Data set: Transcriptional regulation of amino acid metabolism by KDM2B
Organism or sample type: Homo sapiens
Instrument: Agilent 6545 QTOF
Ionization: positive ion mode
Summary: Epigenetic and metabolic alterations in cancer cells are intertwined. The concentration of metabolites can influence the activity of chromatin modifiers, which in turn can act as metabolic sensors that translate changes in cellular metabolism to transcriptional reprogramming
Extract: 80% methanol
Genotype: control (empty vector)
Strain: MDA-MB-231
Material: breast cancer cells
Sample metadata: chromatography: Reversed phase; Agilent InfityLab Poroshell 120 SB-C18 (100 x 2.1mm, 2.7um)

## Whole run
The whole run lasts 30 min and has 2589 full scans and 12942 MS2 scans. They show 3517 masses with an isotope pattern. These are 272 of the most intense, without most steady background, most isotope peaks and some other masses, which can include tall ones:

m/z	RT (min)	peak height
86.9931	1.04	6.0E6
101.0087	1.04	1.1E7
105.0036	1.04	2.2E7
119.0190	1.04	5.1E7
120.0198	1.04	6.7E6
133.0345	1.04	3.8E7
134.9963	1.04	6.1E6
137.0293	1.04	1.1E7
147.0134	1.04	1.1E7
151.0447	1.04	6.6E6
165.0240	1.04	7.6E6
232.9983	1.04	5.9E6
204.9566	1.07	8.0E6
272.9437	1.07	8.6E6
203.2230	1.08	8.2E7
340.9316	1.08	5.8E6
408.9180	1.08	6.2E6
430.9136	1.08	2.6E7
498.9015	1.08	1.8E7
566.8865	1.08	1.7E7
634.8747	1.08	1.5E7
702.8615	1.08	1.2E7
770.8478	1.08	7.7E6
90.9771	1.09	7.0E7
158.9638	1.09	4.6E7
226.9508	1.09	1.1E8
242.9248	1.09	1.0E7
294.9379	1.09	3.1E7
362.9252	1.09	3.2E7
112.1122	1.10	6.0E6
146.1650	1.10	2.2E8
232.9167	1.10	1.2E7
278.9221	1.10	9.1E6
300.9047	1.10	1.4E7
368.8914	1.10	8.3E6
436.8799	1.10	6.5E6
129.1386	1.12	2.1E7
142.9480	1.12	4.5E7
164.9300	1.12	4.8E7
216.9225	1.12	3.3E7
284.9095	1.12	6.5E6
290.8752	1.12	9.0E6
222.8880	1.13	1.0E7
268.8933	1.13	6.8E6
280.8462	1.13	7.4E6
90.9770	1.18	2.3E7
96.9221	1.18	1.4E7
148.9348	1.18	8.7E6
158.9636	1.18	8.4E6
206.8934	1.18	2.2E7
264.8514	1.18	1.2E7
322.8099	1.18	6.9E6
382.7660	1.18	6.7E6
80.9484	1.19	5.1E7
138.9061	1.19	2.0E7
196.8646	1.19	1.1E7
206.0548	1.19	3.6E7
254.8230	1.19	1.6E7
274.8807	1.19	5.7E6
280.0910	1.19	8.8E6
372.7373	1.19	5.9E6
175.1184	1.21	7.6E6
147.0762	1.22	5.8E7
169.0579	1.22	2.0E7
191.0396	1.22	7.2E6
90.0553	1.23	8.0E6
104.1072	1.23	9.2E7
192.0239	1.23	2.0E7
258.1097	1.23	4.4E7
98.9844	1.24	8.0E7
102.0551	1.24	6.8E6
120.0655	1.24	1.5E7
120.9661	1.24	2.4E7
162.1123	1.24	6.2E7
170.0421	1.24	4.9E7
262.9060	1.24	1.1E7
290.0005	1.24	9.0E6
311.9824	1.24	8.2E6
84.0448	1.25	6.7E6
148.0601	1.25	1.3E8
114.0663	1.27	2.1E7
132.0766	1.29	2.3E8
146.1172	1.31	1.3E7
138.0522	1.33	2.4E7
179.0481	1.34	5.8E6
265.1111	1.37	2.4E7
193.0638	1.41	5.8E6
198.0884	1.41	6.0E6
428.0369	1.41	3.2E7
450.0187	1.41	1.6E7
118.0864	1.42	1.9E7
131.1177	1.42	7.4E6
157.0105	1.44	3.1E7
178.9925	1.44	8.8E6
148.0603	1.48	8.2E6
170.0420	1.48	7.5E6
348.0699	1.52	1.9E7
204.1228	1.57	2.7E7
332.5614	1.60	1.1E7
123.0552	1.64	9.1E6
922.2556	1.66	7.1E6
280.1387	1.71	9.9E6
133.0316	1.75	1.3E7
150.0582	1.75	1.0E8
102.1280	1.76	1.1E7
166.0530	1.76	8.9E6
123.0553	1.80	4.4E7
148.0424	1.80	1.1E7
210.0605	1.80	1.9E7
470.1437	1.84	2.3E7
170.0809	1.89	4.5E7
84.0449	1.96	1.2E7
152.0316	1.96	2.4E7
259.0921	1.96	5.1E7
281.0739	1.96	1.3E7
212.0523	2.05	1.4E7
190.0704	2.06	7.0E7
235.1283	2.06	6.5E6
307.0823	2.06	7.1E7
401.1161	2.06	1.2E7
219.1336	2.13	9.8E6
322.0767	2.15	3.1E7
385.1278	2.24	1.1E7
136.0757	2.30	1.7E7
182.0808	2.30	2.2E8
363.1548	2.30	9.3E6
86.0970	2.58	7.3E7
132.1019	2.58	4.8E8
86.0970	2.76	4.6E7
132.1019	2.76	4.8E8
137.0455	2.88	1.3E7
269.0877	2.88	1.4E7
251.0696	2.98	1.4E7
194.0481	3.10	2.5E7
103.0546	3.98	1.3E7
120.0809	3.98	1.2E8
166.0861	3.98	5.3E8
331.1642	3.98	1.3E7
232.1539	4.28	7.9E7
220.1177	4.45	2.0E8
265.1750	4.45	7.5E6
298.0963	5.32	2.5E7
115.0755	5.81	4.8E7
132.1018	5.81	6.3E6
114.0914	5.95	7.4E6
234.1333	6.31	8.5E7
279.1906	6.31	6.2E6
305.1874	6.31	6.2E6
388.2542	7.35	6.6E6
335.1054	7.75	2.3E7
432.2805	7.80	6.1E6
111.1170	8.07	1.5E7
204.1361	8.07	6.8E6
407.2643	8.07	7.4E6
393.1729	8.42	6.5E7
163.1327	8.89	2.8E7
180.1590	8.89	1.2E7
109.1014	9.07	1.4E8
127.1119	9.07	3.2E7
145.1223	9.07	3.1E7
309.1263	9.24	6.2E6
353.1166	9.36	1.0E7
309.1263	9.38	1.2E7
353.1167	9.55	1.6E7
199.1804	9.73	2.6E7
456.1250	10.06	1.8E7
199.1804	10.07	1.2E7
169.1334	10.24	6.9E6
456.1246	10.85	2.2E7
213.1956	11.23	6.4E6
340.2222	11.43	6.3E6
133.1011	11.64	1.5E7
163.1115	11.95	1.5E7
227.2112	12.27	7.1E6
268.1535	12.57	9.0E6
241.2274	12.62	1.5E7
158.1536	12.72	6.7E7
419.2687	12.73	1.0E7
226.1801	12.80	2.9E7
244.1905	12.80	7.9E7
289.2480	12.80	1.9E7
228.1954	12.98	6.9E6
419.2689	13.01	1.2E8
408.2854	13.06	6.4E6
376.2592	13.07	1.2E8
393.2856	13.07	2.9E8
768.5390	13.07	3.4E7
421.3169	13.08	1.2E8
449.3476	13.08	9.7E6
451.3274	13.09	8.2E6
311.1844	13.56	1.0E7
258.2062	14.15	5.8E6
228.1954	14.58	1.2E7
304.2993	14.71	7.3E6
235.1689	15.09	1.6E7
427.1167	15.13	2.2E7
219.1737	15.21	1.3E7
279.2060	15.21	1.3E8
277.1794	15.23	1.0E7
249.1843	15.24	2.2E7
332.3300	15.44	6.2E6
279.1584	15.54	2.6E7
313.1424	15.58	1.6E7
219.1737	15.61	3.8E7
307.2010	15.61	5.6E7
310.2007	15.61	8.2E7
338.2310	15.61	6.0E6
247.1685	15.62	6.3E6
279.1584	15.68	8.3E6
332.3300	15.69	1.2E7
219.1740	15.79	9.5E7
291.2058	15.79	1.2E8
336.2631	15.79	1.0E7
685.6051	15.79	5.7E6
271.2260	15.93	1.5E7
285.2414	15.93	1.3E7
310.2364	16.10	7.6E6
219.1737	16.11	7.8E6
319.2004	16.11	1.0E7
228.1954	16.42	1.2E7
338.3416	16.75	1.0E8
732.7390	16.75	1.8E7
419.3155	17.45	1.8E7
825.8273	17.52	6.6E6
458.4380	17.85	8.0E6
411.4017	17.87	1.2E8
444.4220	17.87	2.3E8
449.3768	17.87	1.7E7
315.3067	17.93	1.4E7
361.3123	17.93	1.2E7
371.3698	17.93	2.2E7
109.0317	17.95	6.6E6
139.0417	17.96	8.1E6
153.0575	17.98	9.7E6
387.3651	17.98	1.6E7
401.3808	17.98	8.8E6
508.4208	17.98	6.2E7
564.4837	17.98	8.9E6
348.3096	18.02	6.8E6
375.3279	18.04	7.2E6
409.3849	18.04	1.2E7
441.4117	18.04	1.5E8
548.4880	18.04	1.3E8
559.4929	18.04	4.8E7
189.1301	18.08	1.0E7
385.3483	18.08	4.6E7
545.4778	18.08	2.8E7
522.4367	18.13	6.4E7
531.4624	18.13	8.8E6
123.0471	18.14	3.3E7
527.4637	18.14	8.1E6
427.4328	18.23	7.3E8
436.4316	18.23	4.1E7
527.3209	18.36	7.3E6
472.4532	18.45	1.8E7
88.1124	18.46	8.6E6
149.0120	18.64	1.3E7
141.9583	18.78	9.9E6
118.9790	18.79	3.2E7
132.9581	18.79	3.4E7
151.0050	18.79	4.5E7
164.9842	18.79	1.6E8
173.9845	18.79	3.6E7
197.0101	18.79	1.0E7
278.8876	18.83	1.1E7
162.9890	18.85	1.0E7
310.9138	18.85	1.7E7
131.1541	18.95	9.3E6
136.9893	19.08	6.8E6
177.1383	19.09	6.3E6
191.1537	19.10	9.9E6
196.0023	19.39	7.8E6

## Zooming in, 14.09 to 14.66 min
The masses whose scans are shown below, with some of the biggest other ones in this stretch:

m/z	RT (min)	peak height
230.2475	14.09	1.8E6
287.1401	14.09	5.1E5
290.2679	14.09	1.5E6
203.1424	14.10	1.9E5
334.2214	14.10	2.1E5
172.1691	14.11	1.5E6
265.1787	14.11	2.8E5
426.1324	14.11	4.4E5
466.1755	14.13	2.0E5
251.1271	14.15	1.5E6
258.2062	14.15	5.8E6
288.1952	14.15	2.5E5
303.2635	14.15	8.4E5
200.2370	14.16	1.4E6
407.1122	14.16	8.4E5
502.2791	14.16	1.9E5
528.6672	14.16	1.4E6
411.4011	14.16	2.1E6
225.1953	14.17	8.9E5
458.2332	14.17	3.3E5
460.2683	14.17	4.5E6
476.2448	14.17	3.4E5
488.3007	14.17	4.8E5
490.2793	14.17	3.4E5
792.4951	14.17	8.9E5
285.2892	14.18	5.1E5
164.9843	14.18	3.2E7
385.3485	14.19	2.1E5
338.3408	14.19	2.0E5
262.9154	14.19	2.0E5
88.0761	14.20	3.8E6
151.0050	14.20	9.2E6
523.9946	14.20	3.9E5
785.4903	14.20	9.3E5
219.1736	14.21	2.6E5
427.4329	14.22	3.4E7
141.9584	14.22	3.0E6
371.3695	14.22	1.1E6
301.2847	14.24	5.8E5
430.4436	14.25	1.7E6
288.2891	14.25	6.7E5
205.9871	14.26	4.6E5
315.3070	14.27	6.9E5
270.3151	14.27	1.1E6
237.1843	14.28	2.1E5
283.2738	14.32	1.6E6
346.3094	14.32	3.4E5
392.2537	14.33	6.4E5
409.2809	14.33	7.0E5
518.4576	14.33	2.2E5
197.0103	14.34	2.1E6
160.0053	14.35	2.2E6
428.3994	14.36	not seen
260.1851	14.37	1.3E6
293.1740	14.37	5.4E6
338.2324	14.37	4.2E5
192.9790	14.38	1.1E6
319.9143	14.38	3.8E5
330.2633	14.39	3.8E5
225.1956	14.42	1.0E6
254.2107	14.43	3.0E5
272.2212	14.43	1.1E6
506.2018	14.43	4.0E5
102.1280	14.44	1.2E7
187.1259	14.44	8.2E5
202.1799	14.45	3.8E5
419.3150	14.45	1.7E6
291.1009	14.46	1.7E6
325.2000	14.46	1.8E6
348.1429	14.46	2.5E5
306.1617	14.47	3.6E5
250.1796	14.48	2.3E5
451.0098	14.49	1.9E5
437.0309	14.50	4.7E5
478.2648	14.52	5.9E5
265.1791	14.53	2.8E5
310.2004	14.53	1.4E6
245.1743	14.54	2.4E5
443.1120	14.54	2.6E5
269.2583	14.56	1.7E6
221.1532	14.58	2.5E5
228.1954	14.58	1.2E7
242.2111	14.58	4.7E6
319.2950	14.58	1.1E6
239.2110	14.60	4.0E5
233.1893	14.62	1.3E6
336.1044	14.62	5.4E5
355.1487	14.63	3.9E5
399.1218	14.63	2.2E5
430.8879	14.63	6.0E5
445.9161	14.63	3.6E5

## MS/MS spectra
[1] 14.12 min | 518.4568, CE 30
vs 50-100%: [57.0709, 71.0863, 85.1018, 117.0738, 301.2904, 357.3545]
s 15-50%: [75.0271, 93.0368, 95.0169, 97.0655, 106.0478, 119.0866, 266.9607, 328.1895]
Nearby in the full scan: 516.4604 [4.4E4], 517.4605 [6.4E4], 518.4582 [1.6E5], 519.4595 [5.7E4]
Fragments with one fitting formula: 97.0655 C6H9O+, 85.1018 C6H13+, 71.0863 C5H11+. No formula scored well. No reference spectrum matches.

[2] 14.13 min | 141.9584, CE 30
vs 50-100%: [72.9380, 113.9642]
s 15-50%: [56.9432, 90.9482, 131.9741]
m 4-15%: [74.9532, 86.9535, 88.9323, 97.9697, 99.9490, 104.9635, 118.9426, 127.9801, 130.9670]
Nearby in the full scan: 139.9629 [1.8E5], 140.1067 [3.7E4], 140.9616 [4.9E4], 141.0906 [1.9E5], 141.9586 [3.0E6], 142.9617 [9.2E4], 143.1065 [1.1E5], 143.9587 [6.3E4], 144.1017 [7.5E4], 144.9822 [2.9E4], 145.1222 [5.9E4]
Likely inorganic or metal-containing ion. Estimated probability 0.80.

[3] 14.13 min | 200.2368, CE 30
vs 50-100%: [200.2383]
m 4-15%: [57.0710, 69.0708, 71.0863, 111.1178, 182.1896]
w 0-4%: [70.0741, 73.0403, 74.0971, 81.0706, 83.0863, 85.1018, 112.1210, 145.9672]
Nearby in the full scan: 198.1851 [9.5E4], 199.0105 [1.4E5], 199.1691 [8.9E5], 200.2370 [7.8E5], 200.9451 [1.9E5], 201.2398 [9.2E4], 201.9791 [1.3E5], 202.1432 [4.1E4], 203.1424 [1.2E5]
Ion formula C13H30N+; adduct and structure open. Estimated probability 1.00.
Fragment ions: 57.0710 C4H9+; 69.0708 C5H9+; 71.0863 C5H11+; 83.0863 C6H11+; 85.1018 C6H13+; 200.2383 C13H30N+ precursor

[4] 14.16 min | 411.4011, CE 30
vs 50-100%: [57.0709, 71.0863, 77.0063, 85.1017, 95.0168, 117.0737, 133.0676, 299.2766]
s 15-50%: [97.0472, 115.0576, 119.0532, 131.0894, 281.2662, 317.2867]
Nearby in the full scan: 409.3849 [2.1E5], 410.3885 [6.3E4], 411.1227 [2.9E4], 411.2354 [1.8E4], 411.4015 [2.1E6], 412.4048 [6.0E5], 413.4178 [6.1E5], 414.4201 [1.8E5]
Fragments with one fitting formula: 85.1017 C6H13+, 71.0863 C5H11+. No formula scored well. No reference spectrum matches.

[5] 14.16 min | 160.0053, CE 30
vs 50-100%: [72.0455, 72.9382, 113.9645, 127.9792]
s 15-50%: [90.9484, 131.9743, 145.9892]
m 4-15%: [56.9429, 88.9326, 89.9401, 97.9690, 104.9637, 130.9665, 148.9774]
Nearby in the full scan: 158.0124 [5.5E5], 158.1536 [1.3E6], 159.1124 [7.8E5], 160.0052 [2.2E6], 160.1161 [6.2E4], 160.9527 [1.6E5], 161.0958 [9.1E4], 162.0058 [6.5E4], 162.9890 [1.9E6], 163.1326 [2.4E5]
Likely inorganic or metal-containing ion. Estimated probability 0.80.

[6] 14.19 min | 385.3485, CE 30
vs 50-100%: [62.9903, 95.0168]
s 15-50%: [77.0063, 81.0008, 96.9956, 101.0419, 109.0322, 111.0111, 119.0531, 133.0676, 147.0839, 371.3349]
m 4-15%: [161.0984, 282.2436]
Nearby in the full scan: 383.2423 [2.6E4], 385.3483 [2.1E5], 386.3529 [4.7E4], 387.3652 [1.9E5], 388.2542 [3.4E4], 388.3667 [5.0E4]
No formula scored well. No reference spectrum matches.

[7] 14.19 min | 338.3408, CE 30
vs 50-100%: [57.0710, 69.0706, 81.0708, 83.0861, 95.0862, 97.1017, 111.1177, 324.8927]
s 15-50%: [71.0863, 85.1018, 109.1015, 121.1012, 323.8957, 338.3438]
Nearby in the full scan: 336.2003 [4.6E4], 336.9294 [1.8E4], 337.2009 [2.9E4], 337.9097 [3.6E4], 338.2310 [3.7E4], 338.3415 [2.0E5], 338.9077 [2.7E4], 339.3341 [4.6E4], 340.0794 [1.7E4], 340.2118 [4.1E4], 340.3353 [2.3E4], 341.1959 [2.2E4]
Ion formula C22H44NO+; adduct and structure open. Estimated probability 1.00.
Fragment ions: 57.0710 C4H9+; 69.0706 C5H9+; 71.0863 C5H11+; 81.0708 C6H9+; 83.0861 C6H11+; 85.1018 C6H13+; 95.0862 C7H11+; 97.1017 C7H13+; 109.1015 C8H13+; 111.1177 C8H15+; 121.1012 C9H13+; 338.3438 C22H44NO+ precursor

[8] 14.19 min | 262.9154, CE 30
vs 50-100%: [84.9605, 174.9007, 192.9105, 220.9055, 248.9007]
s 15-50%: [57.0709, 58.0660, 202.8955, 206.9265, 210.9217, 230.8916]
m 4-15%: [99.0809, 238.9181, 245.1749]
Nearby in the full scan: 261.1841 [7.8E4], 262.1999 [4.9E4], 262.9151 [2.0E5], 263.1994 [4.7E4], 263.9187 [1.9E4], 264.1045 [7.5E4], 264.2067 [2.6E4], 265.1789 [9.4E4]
Likely inorganic or metal-containing ion. Estimated probability 0.80.

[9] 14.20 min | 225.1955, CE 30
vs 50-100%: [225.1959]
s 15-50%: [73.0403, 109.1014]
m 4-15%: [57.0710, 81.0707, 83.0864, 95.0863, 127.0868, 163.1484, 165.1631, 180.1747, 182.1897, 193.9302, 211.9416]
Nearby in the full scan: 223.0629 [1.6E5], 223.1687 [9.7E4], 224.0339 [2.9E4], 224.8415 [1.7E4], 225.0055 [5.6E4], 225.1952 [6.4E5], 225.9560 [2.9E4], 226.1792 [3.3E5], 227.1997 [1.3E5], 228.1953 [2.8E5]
Tentative composition C13H25N2O+. The call may need more than this one scan. Estimated probability 0.83.
Fragment ions: 57.0710 C4H9+; 73.0403 C2H5N2O+; 81.0707 C6H9+; 83.0864 C6H11+; 95.0863 C7H11+; 109.1014 C8H13+; 127.0868 C6H11N2O+ loss of C7H14; 163.1484 C12H19+ loss of CH6N2O; 180.1747 C12H22N+ loss of CH3NO; 225.1959 C13H25N2O+ precursor

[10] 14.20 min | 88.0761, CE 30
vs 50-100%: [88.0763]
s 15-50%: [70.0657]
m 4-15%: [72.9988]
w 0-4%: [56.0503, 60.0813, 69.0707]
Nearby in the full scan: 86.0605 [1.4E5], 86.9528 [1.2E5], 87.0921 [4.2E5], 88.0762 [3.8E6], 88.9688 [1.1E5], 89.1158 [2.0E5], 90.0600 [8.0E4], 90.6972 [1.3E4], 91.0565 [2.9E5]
Ion formula C4H10NO+; adduct and structure open. Estimated probability 0.92.
Possible structures (probability): Diethanolamine, OCCNCCO as [M+H-H2O]+ 28%; 1,2-dimethylaziridin-2-ol, CN1CC1(C)O as [M+H]+ 5%; 2-(1-Aziridinyl)ethanol, OCCN1CC1 as [M+H]+ 4%; something else 63%
Fragment ions: 56.0503 C3H6N+ loss of CH4O; 60.0813 C3H10N+ loss of CO; 70.0657 C4H8N+ loss of H2O; 88.0763 C4H10NO+ precursor

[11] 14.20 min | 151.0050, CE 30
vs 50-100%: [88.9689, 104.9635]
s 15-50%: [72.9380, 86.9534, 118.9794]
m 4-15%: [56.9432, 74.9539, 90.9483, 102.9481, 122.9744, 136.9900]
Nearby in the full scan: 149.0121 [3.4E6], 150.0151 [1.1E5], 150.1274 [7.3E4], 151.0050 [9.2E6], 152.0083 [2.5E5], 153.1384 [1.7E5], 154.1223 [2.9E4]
Likely inorganic or metal-containing ion. Estimated probability 0.80.

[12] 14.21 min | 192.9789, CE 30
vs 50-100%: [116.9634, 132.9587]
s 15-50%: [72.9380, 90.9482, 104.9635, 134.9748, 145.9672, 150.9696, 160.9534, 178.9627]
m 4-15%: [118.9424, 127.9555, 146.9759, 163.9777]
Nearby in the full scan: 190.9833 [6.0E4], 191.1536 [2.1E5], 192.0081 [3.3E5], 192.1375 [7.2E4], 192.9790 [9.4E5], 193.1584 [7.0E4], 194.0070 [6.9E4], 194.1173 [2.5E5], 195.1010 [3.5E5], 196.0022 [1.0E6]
Likely inorganic or metal-containing ion. Estimated probability 0.80.

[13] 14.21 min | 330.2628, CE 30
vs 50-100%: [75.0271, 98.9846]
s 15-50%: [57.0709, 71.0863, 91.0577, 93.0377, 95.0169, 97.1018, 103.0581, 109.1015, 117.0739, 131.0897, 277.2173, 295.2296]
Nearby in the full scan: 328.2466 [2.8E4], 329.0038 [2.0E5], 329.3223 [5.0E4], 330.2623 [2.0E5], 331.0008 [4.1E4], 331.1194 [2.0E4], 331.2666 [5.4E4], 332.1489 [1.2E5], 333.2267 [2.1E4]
Ion C18H36NO4+, likely [M+NH4]+ of C18H32O4; structure open. Some main peaks are unassigned, so the spectrum may be mixed.

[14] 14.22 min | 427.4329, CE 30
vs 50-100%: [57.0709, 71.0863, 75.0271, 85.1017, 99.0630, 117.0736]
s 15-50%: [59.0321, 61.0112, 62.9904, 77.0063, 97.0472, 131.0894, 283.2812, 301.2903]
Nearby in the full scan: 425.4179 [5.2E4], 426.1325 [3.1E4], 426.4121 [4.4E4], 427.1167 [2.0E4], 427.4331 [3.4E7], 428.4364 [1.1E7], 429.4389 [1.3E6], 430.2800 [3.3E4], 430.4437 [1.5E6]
Fragments with one fitting formula: 85.1017 C6H13+, 71.0863 C5H11+. No formula scored well. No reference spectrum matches.

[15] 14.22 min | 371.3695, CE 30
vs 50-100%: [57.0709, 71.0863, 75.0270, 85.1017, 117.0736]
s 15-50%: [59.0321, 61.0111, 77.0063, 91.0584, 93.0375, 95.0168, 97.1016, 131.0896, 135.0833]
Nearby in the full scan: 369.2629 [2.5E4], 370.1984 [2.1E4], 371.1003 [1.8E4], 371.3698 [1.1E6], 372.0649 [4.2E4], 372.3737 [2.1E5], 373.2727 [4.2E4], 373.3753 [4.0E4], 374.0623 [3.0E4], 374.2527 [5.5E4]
Fragments with one fitting formula: 97.1016 C7H13+, 85.1017 C6H13+, 71.0863 C5H11+. No formula scored well. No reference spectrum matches.

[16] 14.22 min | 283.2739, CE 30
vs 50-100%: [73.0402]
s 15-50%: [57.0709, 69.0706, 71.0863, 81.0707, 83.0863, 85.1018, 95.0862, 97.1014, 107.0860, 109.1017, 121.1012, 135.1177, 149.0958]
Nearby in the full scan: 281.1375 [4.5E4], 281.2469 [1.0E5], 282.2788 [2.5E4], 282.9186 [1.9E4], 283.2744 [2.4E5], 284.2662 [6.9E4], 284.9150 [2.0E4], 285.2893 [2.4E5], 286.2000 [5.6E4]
Ion C17H35N2O+, likely [M+H]+ of C17H34N2O; structure open. Estimated probability 0.79.
Possible structures for C17H34N2O [M+H]+ (probability): [(Z)-hexadec-7-enyl]urea, CCCCCCCCC=CCCCCCCNC(N)=O 46%; something else 54%
Fragment ions: 57.0709 C4H9+; 69.0706 C5H9+; 71.0863 C5H11+; 73.0402 C2H5N2O+; 81.0707 C6H9+; 83.0863 C6H11+; 85.1018 C6H13+; 95.0862 C7H11+; 97.1014 C7H13+; 107.0860 C8H11+; 109.1017 C8H13+; 121.1012 C9H13+; 135.1177 C10H15+; 149.0958 C10H13O+

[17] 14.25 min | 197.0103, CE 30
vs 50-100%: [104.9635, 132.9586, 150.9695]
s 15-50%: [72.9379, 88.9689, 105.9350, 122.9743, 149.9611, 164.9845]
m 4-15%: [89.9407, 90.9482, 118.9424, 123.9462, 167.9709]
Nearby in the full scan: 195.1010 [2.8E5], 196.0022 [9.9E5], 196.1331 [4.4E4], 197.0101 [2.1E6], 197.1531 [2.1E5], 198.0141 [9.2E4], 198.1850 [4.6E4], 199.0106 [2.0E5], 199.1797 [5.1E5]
Likely inorganic or metal-containing ion. Estimated probability 0.80.

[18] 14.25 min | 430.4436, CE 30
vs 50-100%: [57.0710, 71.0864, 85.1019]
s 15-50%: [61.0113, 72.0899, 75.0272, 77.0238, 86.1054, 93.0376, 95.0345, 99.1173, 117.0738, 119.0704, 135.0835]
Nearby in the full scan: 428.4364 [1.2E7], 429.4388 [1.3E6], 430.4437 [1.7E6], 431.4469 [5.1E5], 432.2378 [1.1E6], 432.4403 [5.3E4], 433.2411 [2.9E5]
Fragments with one fitting formula: 119.0704 C5H11O3+, 99.1173 C7H15+, 85.1019 C6H13+, 77.0238 C2H5O3+. No formula scored well. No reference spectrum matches.

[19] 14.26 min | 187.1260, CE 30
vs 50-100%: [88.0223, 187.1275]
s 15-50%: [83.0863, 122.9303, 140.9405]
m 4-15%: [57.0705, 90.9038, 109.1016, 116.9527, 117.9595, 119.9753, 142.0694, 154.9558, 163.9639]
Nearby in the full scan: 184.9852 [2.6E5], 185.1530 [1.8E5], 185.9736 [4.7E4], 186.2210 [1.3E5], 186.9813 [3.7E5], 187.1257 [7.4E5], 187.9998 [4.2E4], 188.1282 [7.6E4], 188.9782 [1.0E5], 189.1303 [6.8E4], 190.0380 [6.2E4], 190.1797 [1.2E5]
Tentatively 3-cyclohexyl-1,1-dimethylthiourea, CN(C)C(=S)NC1CCCCC1 (C9H18N2S, [M+H]+). Estimated probability 0.61.
Possible structures for C9H18N2S [M+H]+ (probability): 3-cyclohexyl-1,1-dimethylthiourea, CN(C)C(=S)NC1CCCCC1 61%; something else 39%
Fragment ions: 57.0705 C4H9+; 83.0863 C6H11+; 88.0223 C3H6NS+ loss of C6H13N; 109.1016 C8H13+ loss of CH6N2S; 142.0694 C7H12NS+ loss of C2H7N; 187.1275 C9H19N2S+ precursor

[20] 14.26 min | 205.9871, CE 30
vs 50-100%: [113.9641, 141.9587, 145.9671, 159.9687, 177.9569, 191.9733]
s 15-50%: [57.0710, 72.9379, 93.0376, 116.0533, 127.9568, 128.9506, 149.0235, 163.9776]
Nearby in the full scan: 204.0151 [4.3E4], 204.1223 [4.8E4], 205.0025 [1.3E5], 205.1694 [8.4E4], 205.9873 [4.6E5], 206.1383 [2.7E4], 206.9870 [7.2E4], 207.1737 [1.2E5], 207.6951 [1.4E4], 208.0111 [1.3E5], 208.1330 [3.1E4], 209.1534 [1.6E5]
Likely inorganic or metal-containing ion. Estimated probability 0.80.

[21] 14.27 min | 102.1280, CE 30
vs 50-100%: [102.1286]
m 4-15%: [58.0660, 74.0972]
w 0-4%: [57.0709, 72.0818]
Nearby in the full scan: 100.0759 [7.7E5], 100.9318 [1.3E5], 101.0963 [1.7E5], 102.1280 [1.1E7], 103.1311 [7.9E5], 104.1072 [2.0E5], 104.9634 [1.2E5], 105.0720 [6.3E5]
Likely Triethylamine, CCN(CC)CC (C6H15N, [M+H]+). Estimated probability 0.78. Likely class: Organonitrogen compounds.
Possible structures for C6H15N [M+H]+ (probability): Triethylamine, CCN(CC)CC 78%; something else 22%
Fragment ions: 57.0709 C4H9+ loss of C2H7N; 58.0660 C3H8N+ loss of C3H8; 72.0818 C4H10N+ loss of C2H6; 74.0972 C4H12N+ loss of C2H4; 102.1286 C6H16N+ precursor

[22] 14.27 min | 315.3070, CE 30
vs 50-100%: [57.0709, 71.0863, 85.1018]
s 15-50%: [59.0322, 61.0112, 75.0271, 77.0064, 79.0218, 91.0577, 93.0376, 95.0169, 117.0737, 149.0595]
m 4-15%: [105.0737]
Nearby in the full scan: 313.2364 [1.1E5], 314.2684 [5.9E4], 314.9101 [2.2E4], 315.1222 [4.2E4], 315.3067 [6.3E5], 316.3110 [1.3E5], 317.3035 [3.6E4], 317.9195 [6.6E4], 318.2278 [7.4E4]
Fragments with one fitting formula: 85.1018 C6H13+, 71.0863 C5H11+. No formula scored well. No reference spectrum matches.

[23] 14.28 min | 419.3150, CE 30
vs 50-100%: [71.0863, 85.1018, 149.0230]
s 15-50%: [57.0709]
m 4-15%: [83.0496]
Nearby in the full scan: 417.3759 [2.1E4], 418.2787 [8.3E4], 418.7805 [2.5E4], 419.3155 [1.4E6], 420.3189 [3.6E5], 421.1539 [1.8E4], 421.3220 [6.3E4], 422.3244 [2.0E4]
Fragments with one fitting formula: 85.1018 C6H13+, 71.0863 C5H11+. No formula scored well. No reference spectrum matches.

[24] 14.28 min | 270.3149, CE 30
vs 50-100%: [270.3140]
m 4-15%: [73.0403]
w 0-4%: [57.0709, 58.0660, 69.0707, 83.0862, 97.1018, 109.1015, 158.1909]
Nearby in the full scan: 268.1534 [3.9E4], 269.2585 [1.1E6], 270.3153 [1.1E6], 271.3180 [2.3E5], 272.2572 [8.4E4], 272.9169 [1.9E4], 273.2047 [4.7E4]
Fragments with one fitting formula: 158.1909 C10H24N+. No formula scored well. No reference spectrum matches.

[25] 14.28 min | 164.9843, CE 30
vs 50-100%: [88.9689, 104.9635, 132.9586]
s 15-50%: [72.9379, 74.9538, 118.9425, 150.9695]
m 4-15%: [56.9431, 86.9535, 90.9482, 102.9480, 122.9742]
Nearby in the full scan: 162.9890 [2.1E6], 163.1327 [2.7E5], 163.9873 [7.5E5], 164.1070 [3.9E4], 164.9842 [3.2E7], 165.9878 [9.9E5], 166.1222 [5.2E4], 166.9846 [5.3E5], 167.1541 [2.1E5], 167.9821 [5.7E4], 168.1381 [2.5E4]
Likely inorganic or metal-containing ion. Estimated probability 0.80.

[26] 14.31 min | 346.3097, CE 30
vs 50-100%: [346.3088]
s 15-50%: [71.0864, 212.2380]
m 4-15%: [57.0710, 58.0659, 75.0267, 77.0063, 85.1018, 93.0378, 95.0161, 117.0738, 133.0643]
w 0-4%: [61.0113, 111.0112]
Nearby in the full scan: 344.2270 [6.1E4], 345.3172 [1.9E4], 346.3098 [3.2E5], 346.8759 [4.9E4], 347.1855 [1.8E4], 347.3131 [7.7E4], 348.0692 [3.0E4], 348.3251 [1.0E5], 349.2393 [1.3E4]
Fragments with one fitting formula: 85.1018 C6H13+. No formula scored well. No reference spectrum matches.

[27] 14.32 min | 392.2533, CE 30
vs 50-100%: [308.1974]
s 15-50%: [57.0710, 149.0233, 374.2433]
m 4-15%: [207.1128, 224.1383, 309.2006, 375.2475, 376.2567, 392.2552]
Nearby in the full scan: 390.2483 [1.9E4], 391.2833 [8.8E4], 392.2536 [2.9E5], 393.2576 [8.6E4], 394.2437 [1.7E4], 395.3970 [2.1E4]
Ion C21H34N3O4+, likely [M+H]+ of C21H33N3O4; structure open. A better scan would help confirm this. Estimated probability 0.81.
Possible structures for C21H33N3O4 [M+H]+ (probability): CC(C)(C)C(=O)Nc1cc(NC(=O)C(C)(C)C)c(O)c(NC(=O)C(C)(C)C)c1 (in silico) 16%; something else 84%
Fragment ions: 57.0710 C4H9+; 149.0233 C8H5O3+; 207.1128 C11H15N2O2+; 308.1974 C16H26N3O3+ loss of C5H8O; 392.2552 C21H34N3O4+ precursor

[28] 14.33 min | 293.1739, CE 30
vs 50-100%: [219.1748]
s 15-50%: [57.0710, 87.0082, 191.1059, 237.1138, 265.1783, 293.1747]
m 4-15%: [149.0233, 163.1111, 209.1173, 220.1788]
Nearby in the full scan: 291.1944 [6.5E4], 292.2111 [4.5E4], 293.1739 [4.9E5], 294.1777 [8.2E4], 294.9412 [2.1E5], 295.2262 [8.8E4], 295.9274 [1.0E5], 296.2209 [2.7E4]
Ion C17H25O4+, likely [M+H]+ of C17H24O4; structure open. Estimated probability 0.94.
Possible structures for C17H24O4 [M+H]+ (probability): 3-(3,5-ditert-butyl-4-hydroxyphenyl)-2-oxopropanoic acid, CC(C)(C)c1cc(CC(=O)C(=O)O)cc(C(C)(C)C)c1O 48%; something else 52%
Fragment ions: 57.0710 C4H9+; 87.0082 C3H3O3+; 149.0233 C8H5O3+; 209.1173 C12H17O3+ loss of C5H8O; 219.1748 C15H23O+ loss of C2H2O3; 237.1138 C13H17O4+ loss of C4H8; 293.1747 C17H25O4+ precursor

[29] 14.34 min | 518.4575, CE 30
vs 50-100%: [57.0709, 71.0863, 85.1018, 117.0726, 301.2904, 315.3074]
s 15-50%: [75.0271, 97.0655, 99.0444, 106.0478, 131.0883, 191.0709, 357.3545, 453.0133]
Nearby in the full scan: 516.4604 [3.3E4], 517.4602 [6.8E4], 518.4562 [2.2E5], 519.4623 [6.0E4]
Fragments with one fitting formula: 99.0444 C5H7O2+, 97.0655 C6H9O+, 85.1018 C6H13+, 71.0863 C5H11+. No formula scored well. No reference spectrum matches.

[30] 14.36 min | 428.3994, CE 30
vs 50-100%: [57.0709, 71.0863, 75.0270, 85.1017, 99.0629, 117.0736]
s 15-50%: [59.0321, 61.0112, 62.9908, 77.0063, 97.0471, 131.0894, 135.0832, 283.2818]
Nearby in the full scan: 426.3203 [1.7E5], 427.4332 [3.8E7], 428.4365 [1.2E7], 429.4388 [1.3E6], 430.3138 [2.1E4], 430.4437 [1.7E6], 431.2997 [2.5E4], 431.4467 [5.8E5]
Fragments with one fitting formula: 85.1017 C6H13+, 71.0863 C5H11+. No formula scored well. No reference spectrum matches.

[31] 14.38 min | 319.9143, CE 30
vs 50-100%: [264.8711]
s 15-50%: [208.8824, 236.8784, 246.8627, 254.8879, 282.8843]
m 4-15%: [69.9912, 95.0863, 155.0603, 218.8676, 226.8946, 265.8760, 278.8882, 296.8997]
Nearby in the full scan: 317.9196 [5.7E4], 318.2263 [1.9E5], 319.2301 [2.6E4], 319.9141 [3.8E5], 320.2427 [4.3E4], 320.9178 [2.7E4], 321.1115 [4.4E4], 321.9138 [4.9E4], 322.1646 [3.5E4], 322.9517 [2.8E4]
Likely inorganic or metal-containing ion. Estimated probability 0.80.

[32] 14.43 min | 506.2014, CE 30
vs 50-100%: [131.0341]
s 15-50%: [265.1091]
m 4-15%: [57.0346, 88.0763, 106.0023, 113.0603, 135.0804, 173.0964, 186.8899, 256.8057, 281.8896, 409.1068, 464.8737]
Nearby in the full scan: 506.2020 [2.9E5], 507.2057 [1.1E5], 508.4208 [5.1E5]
Ion C25H32NO10+, likely [M+NH4]+ of C25H28O10; structure open. Estimated probability 0.91.
Possible structures for C25H28O10 [M+NH4]+ (probability): CC(C)(c1ccc(OCC(COC=O)OC=O)cc1)c1ccc(OCC(COC=O)OC=O)cc1 (in silico) 21%; something else 79%
Fragment ions: 57.0346 C3H5O+; 113.0603 C6H9O2+; 131.0341 C5H7O4+; 135.0804 C9H11O+; 173.0964 C12H13O+; 265.1091 C14H17O5+

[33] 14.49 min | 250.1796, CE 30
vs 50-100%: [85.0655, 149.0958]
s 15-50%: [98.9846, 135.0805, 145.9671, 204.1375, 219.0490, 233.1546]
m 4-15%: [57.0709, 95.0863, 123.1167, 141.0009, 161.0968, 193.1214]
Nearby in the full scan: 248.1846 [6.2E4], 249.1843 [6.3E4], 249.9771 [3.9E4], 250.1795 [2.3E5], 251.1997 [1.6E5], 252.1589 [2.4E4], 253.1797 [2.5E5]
Ion C15H24NO2+, likely [M+NH4]+ of C15H20O2; structure open. Estimated probability 0.89.
Fragment ions: 57.0709 C4H9+; 85.0655 C5H9O+; 95.0863 C7H11+; 123.1167 C9H15+; 135.0805 C9H11O+; 149.0958 C10H13O+; 161.0968 C11H13O+ loss of C4H11NO; 233.1546 C15H21O2+ loss of NH3

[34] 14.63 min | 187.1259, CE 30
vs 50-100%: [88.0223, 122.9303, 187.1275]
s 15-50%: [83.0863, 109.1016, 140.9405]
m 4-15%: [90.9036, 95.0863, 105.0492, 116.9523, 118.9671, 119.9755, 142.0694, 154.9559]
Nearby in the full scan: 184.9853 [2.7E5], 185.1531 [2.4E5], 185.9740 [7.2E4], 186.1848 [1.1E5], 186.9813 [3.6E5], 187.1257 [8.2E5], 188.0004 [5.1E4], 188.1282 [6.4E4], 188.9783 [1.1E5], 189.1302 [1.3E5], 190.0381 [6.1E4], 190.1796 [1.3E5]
Tentatively 3-cyclohexyl-1,1-dimethylthiourea, CN(C)C(=S)NC1CCCCC1 (C9H18N2S, [M+H]+). Estimated probability 0.61.
Possible structures for C9H18N2S [M+H]+ (probability): 3-cyclohexyl-1,1-dimethylthiourea, CN(C)C(=S)NC1CCCCC1 61%; something else 39%
Fragment ions: 83.0863 C6H11+; 88.0223 C3H6NS+ loss of C6H13N; 95.0863 C7H11+ loss of C2H8N2S; 105.0492 C3H9N2S+ loss of C6H10; 109.1016 C8H13+ loss of CH6N2S; 142.0694 C7H12NS+ loss of C2H7N; 187.1275 C9H19N2S+ precursor

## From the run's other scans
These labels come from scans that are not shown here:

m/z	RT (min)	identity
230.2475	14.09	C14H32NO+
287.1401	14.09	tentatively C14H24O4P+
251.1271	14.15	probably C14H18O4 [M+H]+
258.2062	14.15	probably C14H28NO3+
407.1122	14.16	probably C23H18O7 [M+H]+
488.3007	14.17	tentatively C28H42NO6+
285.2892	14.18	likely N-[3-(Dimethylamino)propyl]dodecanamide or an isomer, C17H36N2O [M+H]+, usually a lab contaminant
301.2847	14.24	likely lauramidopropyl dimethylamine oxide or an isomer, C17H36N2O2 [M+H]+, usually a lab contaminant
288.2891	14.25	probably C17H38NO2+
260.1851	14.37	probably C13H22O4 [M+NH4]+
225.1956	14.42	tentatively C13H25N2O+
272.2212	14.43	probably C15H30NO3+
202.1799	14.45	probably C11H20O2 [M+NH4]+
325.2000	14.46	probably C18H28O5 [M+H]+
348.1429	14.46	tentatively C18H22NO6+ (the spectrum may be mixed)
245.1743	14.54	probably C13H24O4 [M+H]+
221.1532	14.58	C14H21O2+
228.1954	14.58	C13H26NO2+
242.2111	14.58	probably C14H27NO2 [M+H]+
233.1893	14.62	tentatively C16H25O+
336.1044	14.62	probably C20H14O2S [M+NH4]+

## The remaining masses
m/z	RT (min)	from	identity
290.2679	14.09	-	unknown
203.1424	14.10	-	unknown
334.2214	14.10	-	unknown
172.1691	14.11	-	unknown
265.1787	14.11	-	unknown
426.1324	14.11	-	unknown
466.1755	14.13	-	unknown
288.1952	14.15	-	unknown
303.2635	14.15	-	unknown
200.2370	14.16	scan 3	C13H30N+
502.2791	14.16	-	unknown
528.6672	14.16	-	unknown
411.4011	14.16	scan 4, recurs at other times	unknown (perhaps background, or a peak's tail)
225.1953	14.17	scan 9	tentatively C13H25N2O+
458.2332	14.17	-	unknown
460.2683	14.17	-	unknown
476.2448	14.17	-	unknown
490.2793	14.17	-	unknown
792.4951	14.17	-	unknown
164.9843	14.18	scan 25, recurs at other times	probably an inorganic or metal-containing ion (perhaps background, or a peak's tail)
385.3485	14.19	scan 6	unknown
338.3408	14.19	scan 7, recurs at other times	C22H44NO+ (perhaps background, or a peak's tail)
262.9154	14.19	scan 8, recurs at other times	probably an inorganic or metal-containing ion (perhaps background, or a peak's tail)
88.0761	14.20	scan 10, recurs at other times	C4H10NO+ (perhaps background, or a peak's tail)
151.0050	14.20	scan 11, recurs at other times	probably an inorganic or metal-containing ion (perhaps background, or a peak's tail)
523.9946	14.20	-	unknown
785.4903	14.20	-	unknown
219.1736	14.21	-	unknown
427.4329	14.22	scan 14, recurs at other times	unknown (perhaps background, or a peak's tail)
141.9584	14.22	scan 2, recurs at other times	probably an inorganic or metal-containing ion (perhaps background, or a peak's tail)
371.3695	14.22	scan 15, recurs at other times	unknown (perhaps background, or a peak's tail)
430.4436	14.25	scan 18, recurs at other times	unknown (perhaps background, or a peak's tail)
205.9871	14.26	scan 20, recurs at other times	probably an inorganic or metal-containing ion (perhaps background, or a peak's tail)
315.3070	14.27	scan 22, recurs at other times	unknown (perhaps background, or a peak's tail)
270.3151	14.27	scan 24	unknown
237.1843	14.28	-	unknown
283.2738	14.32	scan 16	probably C17H34N2O [M+H]+
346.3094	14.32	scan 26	unknown
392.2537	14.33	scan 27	probably C21H33N3O4 [M+H]+
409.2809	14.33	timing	probably [M+NH4]+ of the molecule that gives 392.2537 (C21H33N3O4)
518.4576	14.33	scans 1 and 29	unknown
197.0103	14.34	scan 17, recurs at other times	probably an inorganic or metal-containing ion (perhaps background, or a peak's tail)
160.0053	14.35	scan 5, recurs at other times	probably an inorganic or metal-containing ion (perhaps background, or a peak's tail)
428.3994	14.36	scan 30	unknown
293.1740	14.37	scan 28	probably C17H24O4 [M+H]+
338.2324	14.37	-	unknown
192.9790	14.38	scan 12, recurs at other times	probably an inorganic or metal-containing ion (perhaps background, or a peak's tail)
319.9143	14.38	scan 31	probably an inorganic or metal-containing ion
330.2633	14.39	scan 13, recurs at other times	probably C18H32O4 [M+NH4]+ (the spectrum may be mixed) (perhaps background, or a peak's tail)
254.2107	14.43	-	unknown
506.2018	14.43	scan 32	probably C25H28O10 [M+NH4]+
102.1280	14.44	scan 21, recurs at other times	likely Triethylamine, C6H15N [M+H]+, usually a lab contaminant (perhaps background, or a peak's tail)
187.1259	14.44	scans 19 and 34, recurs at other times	tentatively 3-cyclohexyl-1,1-dimethylthiourea, C9H18N2S [M+H]+ (perhaps background, or a peak's tail)
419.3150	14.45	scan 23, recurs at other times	unknown (perhaps background, or a peak's tail)
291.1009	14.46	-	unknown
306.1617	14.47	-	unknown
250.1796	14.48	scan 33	probably C15H20O2 [M+NH4]+
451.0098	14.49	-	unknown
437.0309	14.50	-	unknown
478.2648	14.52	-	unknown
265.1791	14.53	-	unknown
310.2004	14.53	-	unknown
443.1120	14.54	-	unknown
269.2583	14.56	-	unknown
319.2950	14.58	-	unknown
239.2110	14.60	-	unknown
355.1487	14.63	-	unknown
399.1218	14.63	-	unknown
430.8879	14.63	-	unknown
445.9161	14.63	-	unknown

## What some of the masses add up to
- At 14.33 min, 2 masses probably come from one molecule, C21H33N3O4: 392.2537 [M+H]+ and 409.2809 [M+NH4]+.